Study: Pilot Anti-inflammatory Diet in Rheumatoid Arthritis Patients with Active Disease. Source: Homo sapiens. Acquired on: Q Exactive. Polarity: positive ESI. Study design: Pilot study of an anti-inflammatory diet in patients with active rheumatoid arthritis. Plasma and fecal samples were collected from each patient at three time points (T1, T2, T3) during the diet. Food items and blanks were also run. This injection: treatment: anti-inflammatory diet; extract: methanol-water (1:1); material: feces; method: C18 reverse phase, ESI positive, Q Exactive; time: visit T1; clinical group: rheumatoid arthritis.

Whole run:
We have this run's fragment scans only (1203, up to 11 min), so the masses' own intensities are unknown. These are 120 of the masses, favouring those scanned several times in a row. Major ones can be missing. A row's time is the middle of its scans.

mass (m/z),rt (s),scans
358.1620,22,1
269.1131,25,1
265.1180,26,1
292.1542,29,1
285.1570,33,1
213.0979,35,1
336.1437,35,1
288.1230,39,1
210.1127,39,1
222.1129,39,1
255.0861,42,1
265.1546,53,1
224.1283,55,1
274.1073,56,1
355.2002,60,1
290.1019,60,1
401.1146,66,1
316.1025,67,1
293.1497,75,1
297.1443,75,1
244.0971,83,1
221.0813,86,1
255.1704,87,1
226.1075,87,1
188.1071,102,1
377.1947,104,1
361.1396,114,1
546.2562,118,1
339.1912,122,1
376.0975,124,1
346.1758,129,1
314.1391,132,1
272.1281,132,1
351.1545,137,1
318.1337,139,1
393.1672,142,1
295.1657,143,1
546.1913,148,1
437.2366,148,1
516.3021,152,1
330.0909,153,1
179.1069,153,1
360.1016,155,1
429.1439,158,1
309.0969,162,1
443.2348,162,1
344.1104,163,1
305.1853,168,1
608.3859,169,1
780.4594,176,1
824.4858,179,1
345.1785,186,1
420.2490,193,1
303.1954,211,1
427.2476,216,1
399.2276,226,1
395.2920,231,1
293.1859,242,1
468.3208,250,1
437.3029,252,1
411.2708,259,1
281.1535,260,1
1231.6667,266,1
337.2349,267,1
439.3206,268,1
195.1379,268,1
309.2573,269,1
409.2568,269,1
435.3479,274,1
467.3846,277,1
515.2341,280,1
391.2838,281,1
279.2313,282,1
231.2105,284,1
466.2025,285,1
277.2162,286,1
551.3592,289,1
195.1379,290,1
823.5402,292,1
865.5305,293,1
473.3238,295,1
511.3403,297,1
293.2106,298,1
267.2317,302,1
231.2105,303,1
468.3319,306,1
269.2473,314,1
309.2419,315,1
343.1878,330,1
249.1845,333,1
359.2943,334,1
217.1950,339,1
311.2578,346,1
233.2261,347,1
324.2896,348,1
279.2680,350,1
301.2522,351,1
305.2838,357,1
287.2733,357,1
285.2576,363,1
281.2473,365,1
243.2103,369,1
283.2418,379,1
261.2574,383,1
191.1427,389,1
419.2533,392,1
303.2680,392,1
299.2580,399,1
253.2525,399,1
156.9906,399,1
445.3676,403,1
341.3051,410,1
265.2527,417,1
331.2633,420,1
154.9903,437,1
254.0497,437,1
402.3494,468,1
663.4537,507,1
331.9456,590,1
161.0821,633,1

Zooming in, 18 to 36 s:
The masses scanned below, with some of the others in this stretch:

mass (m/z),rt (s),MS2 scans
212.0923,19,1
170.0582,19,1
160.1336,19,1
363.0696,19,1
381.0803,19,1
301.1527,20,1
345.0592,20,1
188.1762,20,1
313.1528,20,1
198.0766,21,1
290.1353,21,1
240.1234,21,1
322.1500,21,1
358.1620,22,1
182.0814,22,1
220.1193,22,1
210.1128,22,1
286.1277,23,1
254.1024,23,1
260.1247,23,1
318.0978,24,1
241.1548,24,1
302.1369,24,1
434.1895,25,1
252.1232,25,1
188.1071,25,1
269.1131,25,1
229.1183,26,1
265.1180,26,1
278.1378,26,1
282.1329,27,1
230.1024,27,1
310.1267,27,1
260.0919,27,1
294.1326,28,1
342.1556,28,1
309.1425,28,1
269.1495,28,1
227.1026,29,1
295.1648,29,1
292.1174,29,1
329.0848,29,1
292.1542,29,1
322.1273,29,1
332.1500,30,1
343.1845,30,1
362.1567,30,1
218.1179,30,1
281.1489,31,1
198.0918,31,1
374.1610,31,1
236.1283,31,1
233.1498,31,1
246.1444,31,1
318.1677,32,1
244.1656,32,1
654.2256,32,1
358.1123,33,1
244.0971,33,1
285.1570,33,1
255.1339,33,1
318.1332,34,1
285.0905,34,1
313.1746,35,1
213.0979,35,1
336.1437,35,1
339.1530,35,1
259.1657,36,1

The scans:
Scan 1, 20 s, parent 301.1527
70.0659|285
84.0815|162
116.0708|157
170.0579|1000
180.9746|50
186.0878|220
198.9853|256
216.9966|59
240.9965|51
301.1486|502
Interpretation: Low-mass fragments fit 116.0708 C5H10NO2+, 84.0815 C5H10N+, 70.0659 C4H8N+. Commonly read as 84.0815 (lysine or pipecolate immonium), 70.0659 (proline immonium), though other structures fit.

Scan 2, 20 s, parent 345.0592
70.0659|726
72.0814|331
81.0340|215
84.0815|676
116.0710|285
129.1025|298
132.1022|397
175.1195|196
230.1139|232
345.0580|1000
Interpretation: Low-mass fragments fit 132.1022 C6H14NO2+, 129.1025 C6H13N2O+, 116.0710 C5H10NO2+, 84.0815 C5H10N+, 81.0340 C5H5O+, 72.0814 C4H10N+, 70.0659 C4H8N+. Commonly read as 84.0815 (lysine or pipecolate immonium), 70.0659 (proline immonium), though other structures fit. Ranked ion formulas (unconfirmed): C11H14N4O7P+, score 0.47.

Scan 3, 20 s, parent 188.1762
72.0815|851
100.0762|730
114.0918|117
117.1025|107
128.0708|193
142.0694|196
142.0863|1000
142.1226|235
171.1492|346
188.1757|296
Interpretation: Tentatively N1-Acetylspermidine, CC(=O)NCCCNCCCCN (C9H21N3O, [M+H]+). Confidence 0.58.
Peak assignments:
  188.1757: C9H22N3O+ precursor
  171.1492: C9H19N2O+ loss of NH3
  142.1226: C8H16NO+ loss of CH6N2
  117.1025: C5H13N2O+ loss of C4H9N
  114.0918: C6H12NO+ loss of C3H10N2
  100.0762: C5H10NO+ loss of C4H12N2
  72.0815: C4H10N+
Ranked candidates for C9H21N3O [M+H]+:
  0.58 N1-Acetylspermidine, CC(=O)NCCCNCCCCN
  0.05 N8-Acetylspermidine, CC(=O)NCCCCNCCCN
  0.37 none of these

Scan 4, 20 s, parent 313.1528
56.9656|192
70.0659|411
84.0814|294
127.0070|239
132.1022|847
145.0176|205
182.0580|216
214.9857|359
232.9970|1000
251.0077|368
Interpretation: Low-mass fragments fit 132.1022 C6H14NO2+, 84.0814 C5H10N+, 70.0659 C4H8N+. Commonly read as 84.0814 (lysine or pipecolate immonium), 70.0659 (proline immonium), though other structures fit.

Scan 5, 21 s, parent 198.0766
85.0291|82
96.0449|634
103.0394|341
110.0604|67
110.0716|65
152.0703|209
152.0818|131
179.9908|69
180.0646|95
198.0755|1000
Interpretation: The ion is C9H12NO4+. Confidence 1.00.
Peak assignments:
  198.0755: C9H12NO4+ precursor
  152.0703: C8H10NO2+ loss of CH2O2
  110.0604: C6H8NO+ loss of C3H4O3
  103.0394: C4H7O3+ loss of C5H5NO
  96.0449: C5H6NO+
  85.0291: C4H5O2+
Ranked candidates for C9H12NO4 [M]+:
  0.13 O=C(O)C(O)CC[n+]1cccc(O)c1 (in silico)
  0.87 none of these

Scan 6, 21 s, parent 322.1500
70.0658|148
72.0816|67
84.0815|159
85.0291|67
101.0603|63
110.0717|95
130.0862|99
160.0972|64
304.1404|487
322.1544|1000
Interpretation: Mass differences fit H2O to 304.1404, C6H10O5 to 160.0972. Ranked ion formulas (unconfirmed): C13H24NO8+, score 0.83; C14H20N5O4+, score 0.16. If right, neutral C13H23NO8, [M+H]+. Under C13H24NO8+: assigned product ions: 304.1404 C13H22NO7+, 160.0972 C7H14NO3+, 130.0862 C6H12NO2+, 101.0603 C5H9O2+, 85.0291 C4H5O2+, 84.0815 C5H10N+, 72.0816 C4H10N+, 70.0658 C4H8N+.

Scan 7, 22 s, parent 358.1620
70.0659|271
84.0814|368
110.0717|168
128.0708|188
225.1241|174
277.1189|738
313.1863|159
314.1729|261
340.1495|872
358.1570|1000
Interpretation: Mass differences fit CO2 to 314.1729. Low-mass fragments fit 128.0708 C6H10NO2+, 110.0717 C5H8N3+, 84.0814 C5H10N+, 70.0659 C4H8N+. Commonly read as 110.0717 (histidine immonium), 84.0814 (lysine or pipecolate immonium), 70.0659 (proline immonium), though other structures fit.

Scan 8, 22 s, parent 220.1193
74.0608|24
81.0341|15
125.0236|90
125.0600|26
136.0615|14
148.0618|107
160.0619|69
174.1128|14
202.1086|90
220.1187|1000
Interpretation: Tentatively Zeatin, CC(=CCNc1nc[nH]c2ncnc1-2)CO (C10H13N5O, [M+H]+). Confidence 0.51.
Peak assignments:
  220.1187: C10H14N5O+ precursor
  202.1086: C10H12N5+ loss of H2O
  160.0619: C7H6N5+ loss of C3H8O
  148.0618: C6H6N5+ loss of C4H8O
  136.0615: C5H6N5+ loss of C5H8O
  81.0341: C5H5O+
  74.0608: C3H8NO+
Ranked candidates for C10H13N5O [M+H]+:
  0.51 Zeatin, CC(=CCNc1nc[nH]c2ncnc1-2)CO
  0.22 [1-(7H-purin-6-yl)pyrrolidin-2-yl]methanol, OCC1CCCN1c1ncnc2nc[nH]c12
  0.06 1-(7H-purin-6-yl)piperidin-4-ol, OC1CCN(c2ncnc3nc[nH]c23)CC1
  0.21 none of these

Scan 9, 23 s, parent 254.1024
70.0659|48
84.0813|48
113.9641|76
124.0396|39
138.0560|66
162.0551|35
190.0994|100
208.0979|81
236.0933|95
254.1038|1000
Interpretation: Ion C12H16NO5+, likely [M+H]+ of C12H15NO5; structure open. Confidence 0.82.
Peak assignments:
  254.1038: C12H16NO5+ precursor
  236.0933: C12H14NO4+ loss of H2O
  208.0979: C11H14NO3+ loss of CH2O2
  162.0551: C9H8NO2+ loss of C3H8O3
  138.0560: C7H8NO2+
  124.0396: C6H6NO2+
  84.0813: C5H10N+
  70.0659: C4H8N+
Ranked candidates for C12H15NO5 [M+H]+:
  0.45 O=Cc1ccc2n1CC1(CC(O)C(CO)O1)OC2
  0.04 O=Cc1ccc2n1CC1(CC(O)C(O)CO1)OC2
  0.51 none of these

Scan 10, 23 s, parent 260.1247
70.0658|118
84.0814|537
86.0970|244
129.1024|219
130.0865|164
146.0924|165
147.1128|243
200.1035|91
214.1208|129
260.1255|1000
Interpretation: Ion C10H18N3O5+, likely [M+H]+ of C10H17N3O5; structure open. Confidence 0.94.
Peak assignments:
  260.1255: C10H18N3O5+ precursor
  200.1035: C8H14N3O3+ loss of C2H4O2
  147.1128: C6H15N2O2+
  146.0924: C5H12N3O2+
  130.0865: C6H12NO2+
  129.1024: C6H13N2O+
  86.0970: C5H12N+
  84.0814: C5H10N+
  70.0658: C4H8N+

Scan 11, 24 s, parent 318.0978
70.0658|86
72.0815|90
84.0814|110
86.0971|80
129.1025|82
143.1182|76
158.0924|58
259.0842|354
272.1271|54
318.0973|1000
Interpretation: Low-mass fragments fit 158.0924 C6H12N3O2+, 143.1182 C7H15N2O+, 129.1025 C6H13N2O+, 86.0971 C5H12N+, 84.0814 C5H10N+, 72.0815 C4H10N+, 70.0658 C4H8N+. Commonly read as 86.0971 (leucine or isoleucine immonium), 84.0814 (lysine or pipecolate immonium), 70.0658 (proline immonium), though other structures fit.

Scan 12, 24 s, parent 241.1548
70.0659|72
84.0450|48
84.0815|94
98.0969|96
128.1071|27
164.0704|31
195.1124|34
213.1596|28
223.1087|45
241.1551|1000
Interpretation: Ion formula probably C12H21N2O3+. Confidence 0.80.
Peak assignments:
  241.1551: C12H21N2O3+ precursor
  213.1596: C11H21N2O2+ loss of CO
  195.1124: C10H15N2O2+ loss of C2H6O
  164.0704: C9H10NO2+
  128.1071: C7H14NO+
  98.0969: C6H12N+
  84.0815: C5H10N+
  84.0450: C4H6NO+
  70.0659: C4H8N+

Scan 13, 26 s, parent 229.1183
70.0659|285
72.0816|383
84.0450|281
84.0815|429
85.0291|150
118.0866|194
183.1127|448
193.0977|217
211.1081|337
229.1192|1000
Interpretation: The ion is C10H17N2O4+. Confidence 0.99. Likely class: Carboxylic acids and derivatives.
Peak assignments:
  229.1192: C10H17N2O4+ precursor
  211.1081: C10H15N2O3+ loss of H2O
  193.0977: C10H13N2O2+ loss of 2 H2O
  183.1127: C9H15N2O2+ loss of CH2O2
  118.0866: C5H12NO2+
  85.0291: C4H5O2+
  84.0815: C5H10N+
  84.0450: C4H6NO+
  72.0816: C4H10N+
  70.0659: C4H8N+

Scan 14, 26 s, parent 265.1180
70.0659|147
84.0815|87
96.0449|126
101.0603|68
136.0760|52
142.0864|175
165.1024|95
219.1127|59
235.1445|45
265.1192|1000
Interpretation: Ion C13H17N2O4+, likely [M+H]+ of C13H16N2O4; structure open. Confidence 0.82.
Peak assignments:
  265.1192: C13H17N2O4+ precursor
  219.1127: C12H15N2O2+ loss of CH2O2
  165.1024: C9H13N2O+
  142.0864: C7H12NO2+
  136.0760: C8H10NO+
  101.0603: C5H9O2+
  96.0449: C5H6NO+
  84.0815: C5H10N+
  70.0659: C4H8N+

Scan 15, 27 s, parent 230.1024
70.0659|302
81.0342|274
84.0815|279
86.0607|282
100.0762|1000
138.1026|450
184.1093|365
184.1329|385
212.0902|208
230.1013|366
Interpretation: Ion C10H16NO5+, likely [M+H]+ of C10H15NO5; structure open. Confidence 0.82.
Peak assignments:
  230.1013: C10H16NO5+ precursor
  100.0762: C5H10NO+
  86.0607: C4H8NO+
  84.0815: C5H10N+
  81.0342: C5H5O+
  70.0659: C4H8N+

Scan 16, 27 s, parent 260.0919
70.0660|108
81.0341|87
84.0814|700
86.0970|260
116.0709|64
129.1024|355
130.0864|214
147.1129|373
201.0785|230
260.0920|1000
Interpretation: Low-mass fragments fit 129.1024 C6H13N2O+, 86.0970 C5H12N+, 84.0814 C5H10N+, 81.0341 C5H5O+. Commonly read as 86.0970 (leucine or isoleucine immonium), 84.0814 (lysine or pipecolate immonium), though other structures fit.

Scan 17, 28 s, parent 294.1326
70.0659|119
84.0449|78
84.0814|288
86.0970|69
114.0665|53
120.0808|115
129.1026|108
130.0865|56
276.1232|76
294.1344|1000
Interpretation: Mass differences fit H2O to 276.1232. Ranked ion formulas (unconfirmed): C15H20NO5+, score 0.81; C10H21ClN5O3+, score 0.11. If right, neutral C15H19NO5, [M+H]+. Under C15H20NO5+: assigned ions: 276.1232 C15H18NO4+, 130.0865 C6H12NO2+, 120.0808 C8H10N+, 86.0970 C5H12N+, 84.0814 C5H10N+, 84.0449 C4H6NO+, 70.0659 C4H8N+.

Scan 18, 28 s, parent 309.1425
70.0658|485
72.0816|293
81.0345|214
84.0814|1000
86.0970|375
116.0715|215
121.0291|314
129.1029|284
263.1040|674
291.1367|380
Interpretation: Low-mass fragments fit 129.1029 C6H13N2O+, 116.0715 C5H10NO2+, 86.0970 C5H12N+, 84.0814 C5H10N+, 72.0816 C4H10N+, 70.0658 C4H8N+. Commonly read as 86.0970 (leucine or isoleucine immonium), 84.0814 (lysine or pipecolate immonium), 70.0658 (proline immonium), though other structures fit.

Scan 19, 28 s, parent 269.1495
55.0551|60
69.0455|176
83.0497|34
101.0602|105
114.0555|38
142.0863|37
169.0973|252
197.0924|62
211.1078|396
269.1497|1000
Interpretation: Ion formula probably C13H21N2O4+. Confidence 0.81.
Peak assignments:
  269.1497: C13H21N2O4+ precursor
  211.1078: C10H15N2O3+ loss of C3H6O
  197.0924: C9H13N2O3+ loss of C4H8O
  169.0973: C8H13N2O2+
  142.0863: C7H12NO2+
  114.0555: C5H8NO2+
  101.0602: C5H9O2+
  83.0497: C5H7O+
  69.0455: C3H5N2+
  55.0551: C4H7+

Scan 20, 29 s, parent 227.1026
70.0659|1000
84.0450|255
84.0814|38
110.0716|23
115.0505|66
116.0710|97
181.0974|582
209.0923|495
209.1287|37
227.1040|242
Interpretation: The ion is C10H15N2O4+. Confidence 1.00.
Peak assignments:
  227.1040: C10H15N2O4+ precursor
  209.0923: C10H13N2O3+ loss of H2O
  181.0974: C9H13N2O2+ loss of CH2O2
  116.0710: C5H10NO2+
  115.0505: C4H7N2O2+
  84.0450: C4H6NO+
  70.0659: C4H8N+

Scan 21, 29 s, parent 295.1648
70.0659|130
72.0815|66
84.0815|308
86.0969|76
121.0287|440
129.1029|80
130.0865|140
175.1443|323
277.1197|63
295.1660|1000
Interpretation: The ion is C15H23N2O4+. Confidence 0.99.
Peak assignments:
  295.1660: C15H23N2O4+ precursor
  175.1443: C8H19N2O2+
  130.0865: C6H12NO2+
  129.1029: C6H13N2O+
  121.0287: C7H5O2+
  86.0969: C5H12N+
  84.0815: C5H10N+
  72.0815: C4H10N+
  70.0659: C4H8N+

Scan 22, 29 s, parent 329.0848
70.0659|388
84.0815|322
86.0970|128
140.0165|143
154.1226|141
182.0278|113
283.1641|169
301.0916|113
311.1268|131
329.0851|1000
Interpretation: Mass differences fit CO to 301.0916. Low-mass fragments fit 86.0970 C5H12N+, 84.0815 C5H10N+, 70.0659 C4H8N+. Commonly read as 86.0970 (leucine or isoleucine immonium), 84.0815 (lysine or pipecolate immonium), 70.0659 (proline immonium), though other structures fit.

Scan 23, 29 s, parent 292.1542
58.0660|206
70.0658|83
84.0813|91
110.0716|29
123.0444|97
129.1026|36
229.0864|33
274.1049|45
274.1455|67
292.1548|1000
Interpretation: Mass differences fit H2O to 274.1455. Low-mass fragments fit 129.1026 C6H13N2O+, 123.0444 C7H7O2+, 110.0716 C5H8N3+, 84.0813 C5H10N+, 70.0658 C4H8N+. Commonly read as 84.0813 (lysine or pipecolate immonium), 70.0658 (proline immonium), though other structures fit.

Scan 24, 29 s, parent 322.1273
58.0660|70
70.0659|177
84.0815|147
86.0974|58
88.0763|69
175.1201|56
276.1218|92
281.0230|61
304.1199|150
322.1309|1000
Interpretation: Mass differences fit CH2O2 to 276.1218. Low-mass fragments fit 88.0763 C4H10NO+, 84.0815 C5H10N+, 70.0659 C4H8N+. Commonly read as 84.0815 (lysine or pipecolate immonium), 70.0659 (proline immonium), though other structures fit.

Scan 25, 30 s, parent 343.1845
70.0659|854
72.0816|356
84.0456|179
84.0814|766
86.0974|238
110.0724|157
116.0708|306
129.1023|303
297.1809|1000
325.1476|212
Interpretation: Mass differences fit CH2O2 to 297.1809. Low-mass fragments fit 129.1023 C6H13N2O+, 116.0708 C5H10NO2+, 84.0814 C5H10N+, 72.0816 C4H10N+, 70.0659 C4H8N+. Commonly read as 84.0814 (lysine or pipecolate immonium), 70.0659 (proline immonium), though other structures fit.

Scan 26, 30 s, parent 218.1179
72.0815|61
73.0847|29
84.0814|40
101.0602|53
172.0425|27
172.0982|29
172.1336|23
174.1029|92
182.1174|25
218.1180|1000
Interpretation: Ion formula probably C13H16NO2+. Confidence 0.66.
Peak assignments:
  218.1180: C13H16NO2+ precursor
  101.0602: C5H9O2+
  84.0814: C5H10N+
  72.0815: C4H10N+
Ranked candidates for C13H15NO2 [M+H]+:
  0.10 Securinine, O=C1C=C2C=CC3CC2(O1)C1CCCCN31
  0.90 none of these

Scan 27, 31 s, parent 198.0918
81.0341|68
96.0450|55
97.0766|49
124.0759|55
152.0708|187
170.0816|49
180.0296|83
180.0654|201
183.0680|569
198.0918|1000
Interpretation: Not annotated.

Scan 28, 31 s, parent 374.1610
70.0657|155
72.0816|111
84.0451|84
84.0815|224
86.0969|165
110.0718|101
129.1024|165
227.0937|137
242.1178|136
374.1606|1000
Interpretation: Low-mass fragments fit 129.1024 C6H13N2O+, 86.0969 C5H12N+, 84.0815 C5H10N+, 84.0451 C4H6NO+, 72.0816 C4H10N+, 70.0657 C4H8N+. Commonly read as 86.0969 (leucine or isoleucine immonium), 84.0815 (lysine or pipecolate immonium), 84.0451 (glutamate or glutamine fragment), though other structures fit. Ranked ion formulas (unconfirmed): C21H20N5O2+, score 0.43.

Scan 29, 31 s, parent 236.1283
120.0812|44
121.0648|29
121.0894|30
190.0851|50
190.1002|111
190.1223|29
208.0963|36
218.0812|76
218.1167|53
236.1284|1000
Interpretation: The ion is C13H18NO3+. Confidence 0.95.
Peak assignments:
  236.1284: C13H18NO3+ precursor
  208.0963: C11H14NO3+ loss of C2H4
  190.1223: C12H16NO+ loss of CH2O2
  190.1002: C12H14O2+•
  121.0894: C8H11N+•
  121.0648: C8H9O+
  120.0812: C8H10N+

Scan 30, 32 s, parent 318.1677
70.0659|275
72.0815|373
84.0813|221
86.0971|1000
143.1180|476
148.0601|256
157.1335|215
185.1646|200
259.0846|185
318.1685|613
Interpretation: Low-mass fragments fit 143.1180 C7H15N2O+, 86.0971 C5H12N+, 84.0813 C5H10N+, 72.0815 C4H10N+, 70.0659 C4H8N+. Commonly read as 86.0971 (leucine or isoleucine immonium), 84.0813 (lysine or pipecolate immonium), 70.0659 (proline immonium), though other structures fit.

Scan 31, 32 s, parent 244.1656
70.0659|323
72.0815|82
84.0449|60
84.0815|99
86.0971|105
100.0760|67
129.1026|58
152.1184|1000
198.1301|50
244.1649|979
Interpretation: Ranked ion formulas (unconfirmed): C11H22N3O3+, score 0.50. If right, neutral C11H21N3O3, [M+H]+. Under C11H22N3O3+: peaks explained: 152.1184 C8H14N3+, 129.1026 C6H13N2O+, 100.0760 C5H10NO+, 86.0971 C5H12N+, 84.0815 C5H10N+, 84.0449 C4H6NO+, 72.0815 C4H10N+, 70.0659 C4H8N+.

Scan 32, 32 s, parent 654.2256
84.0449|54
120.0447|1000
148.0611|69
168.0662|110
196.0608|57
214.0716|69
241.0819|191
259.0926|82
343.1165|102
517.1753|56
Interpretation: Ion C27H36N5O14+, likely [M+H]+ of C27H35N5O14; structure open. Confidence 0.95.
Peak assignments:
  343.1165: C17H17N3O5+•
  259.0926: C10H15N2O6+
  241.0819: C10H13N2O5+
  214.0716: C9H12NO5+
  196.0608: C9H10NO4+
  168.0662: C8H10NO3+
  148.0611: C5H10NO4+
  120.0447: C7H6NO+
  84.0449: C4H6NO+
Ranked candidates for C27H35N5O14 [M+H]+:
  0.22 Nc1ccc(C(=O)NC(CCC(=O)NC(CCC(=O)NC(CCC(=O)NC(CCC(=O)O)C(=O)O)C(=O)O)C(=O)O)C(=O)O)cc1 (in silico)
  0.78 none of these

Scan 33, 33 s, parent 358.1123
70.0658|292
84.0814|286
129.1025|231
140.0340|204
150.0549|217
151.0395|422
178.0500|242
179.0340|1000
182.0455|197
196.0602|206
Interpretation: The ion is C15H20NO9+. Confidence 1.00.
Peak assignments:
  196.0602: C9H10NO4+
  182.0455: C8H8NO4+
  179.0340: C9H7O4+
  178.0500: C9H8NO3+
  151.0395: C8H7O3+
  150.0549: C8H8NO2+
  140.0340: C6H6NO3+
  84.0814: C5H10N+
  70.0658: C4H8N+

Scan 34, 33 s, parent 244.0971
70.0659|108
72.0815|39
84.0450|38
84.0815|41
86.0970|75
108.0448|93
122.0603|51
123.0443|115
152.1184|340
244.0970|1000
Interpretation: Low-mass fragments fit 152.1184 C8H14N3+, 123.0443 C7H7O2+, 122.0603 C7H8NO+, 108.0448 C6H6NO+, 86.0970 C5H12N+, 84.0450 C4H6NO+, 72.0815 C4H10N+, 70.0659 C4H8N+. Commonly read as 86.0970 (leucine or isoleucine immonium), 70.0659 (proline immonium), though other structures fit.

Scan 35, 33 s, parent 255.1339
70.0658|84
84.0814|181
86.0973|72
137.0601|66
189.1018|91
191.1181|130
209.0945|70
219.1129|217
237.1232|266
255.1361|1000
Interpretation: Ion formula probably C12H19N2O4+. Confidence 0.89.
Peak assignments:
  255.1361: C12H19N2O4+ precursor
  237.1232: C12H17N2O3+ loss of H2O
  219.1129: C12H15N2O2+ loss of 2 H2O
  191.1181: C11H15N2O+ loss of CH2O2 + H2O
  189.1018: C11H13N2O+
  137.0601: C8H9O2+
  86.0973: C5H12N+
  84.0814: C5H10N+
  70.0658: C4H8N+

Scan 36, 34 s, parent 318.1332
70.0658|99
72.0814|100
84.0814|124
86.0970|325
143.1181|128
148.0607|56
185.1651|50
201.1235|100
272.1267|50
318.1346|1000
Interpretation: Ion formula probably C17H20NO5+. Another ion of the same compound would help confirm this. Confidence 0.76.
Peak assignments:
  318.1346: C17H20NO5+ precursor
  148.0607: C5H10NO4+
  86.0970: C5H12N+
  84.0814: C5H10N+
  72.0814: C4H10N+
  70.0658: C4H8N+

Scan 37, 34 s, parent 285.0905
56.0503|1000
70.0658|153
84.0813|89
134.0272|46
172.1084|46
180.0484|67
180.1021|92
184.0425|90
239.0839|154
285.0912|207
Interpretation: Ion C12H17N2O4S+, likely [M+H]+ of C12H16N2O4S; structure open. Confidence 0.96.
Peak assignments:
  285.0912: C12H17N2O4S+ precursor
  184.0425: C8H10NO2S+
  180.1021: C10H14NO2+
  180.0484: C9H10NOS+
  134.0272: C4H8NO2S+
  84.0813: C5H10N+
  70.0658: C4H8N+
  56.0503: C3H6N+
Ranked candidates for C12H16N2O4S [M+H]+:
  0.22 CC(=O)Nc1ccc(O)c(SCCC(N)C(=O)O)c1 (in silico)
  0.78 none of these

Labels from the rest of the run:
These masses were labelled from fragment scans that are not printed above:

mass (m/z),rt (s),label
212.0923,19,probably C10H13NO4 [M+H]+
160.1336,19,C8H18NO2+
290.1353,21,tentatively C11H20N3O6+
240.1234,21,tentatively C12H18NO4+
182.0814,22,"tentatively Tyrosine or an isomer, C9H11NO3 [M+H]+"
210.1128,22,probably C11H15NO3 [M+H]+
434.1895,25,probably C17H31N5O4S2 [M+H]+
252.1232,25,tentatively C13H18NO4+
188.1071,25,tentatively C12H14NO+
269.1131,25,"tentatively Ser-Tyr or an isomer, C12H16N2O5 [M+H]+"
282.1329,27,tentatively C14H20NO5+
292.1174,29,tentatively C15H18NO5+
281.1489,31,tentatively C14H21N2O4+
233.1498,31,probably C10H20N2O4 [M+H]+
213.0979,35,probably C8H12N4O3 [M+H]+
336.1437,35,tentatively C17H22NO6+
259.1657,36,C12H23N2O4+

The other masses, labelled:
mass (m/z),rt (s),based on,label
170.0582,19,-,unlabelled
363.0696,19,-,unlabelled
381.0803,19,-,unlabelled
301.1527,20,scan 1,unlabelled
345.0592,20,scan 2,unlabelled
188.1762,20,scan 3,"tentatively N1-Acetylspermidine, C9H21N3O [M+H]+"
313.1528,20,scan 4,unlabelled
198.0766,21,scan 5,C9H12NO4+
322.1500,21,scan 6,unlabelled
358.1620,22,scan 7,unlabelled
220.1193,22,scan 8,"tentatively Zeatin, C10H13N5O [M+H]+"
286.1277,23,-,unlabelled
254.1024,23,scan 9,probably C12H15NO5 [M+H]+
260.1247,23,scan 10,probably C10H17N3O5 [M+H]+
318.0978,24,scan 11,unlabelled
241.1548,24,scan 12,tentatively C12H21N2O3+
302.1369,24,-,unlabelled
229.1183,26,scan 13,C10H17N2O4+
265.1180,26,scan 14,probably C13H16N2O4 [M+H]+
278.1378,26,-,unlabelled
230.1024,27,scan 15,probably C10H15NO5 [M+H]+
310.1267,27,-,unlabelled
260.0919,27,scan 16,unlabelled
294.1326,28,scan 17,unlabelled
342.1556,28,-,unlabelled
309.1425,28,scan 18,unlabelled
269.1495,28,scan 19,tentatively C13H21N2O4+
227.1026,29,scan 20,C10H15N2O4+
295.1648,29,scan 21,C15H23N2O4+
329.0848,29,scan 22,unlabelled
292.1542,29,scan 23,unlabelled
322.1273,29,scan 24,unlabelled
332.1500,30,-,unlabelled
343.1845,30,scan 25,unlabelled
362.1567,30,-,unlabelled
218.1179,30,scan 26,tentatively C13H16NO2+
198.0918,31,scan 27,unlabelled
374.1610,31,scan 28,unlabelled
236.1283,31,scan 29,C13H18NO3+
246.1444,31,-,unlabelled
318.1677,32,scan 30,unlabelled
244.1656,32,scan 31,unlabelled
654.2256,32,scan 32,probably C27H35N5O14 [M+H]+
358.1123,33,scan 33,C15H20NO9+
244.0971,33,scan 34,unlabelled
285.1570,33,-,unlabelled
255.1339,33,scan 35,tentatively C12H19N2O4+
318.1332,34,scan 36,tentatively C17H20NO5+
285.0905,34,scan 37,probably C12H16N2O4S [M+H]+
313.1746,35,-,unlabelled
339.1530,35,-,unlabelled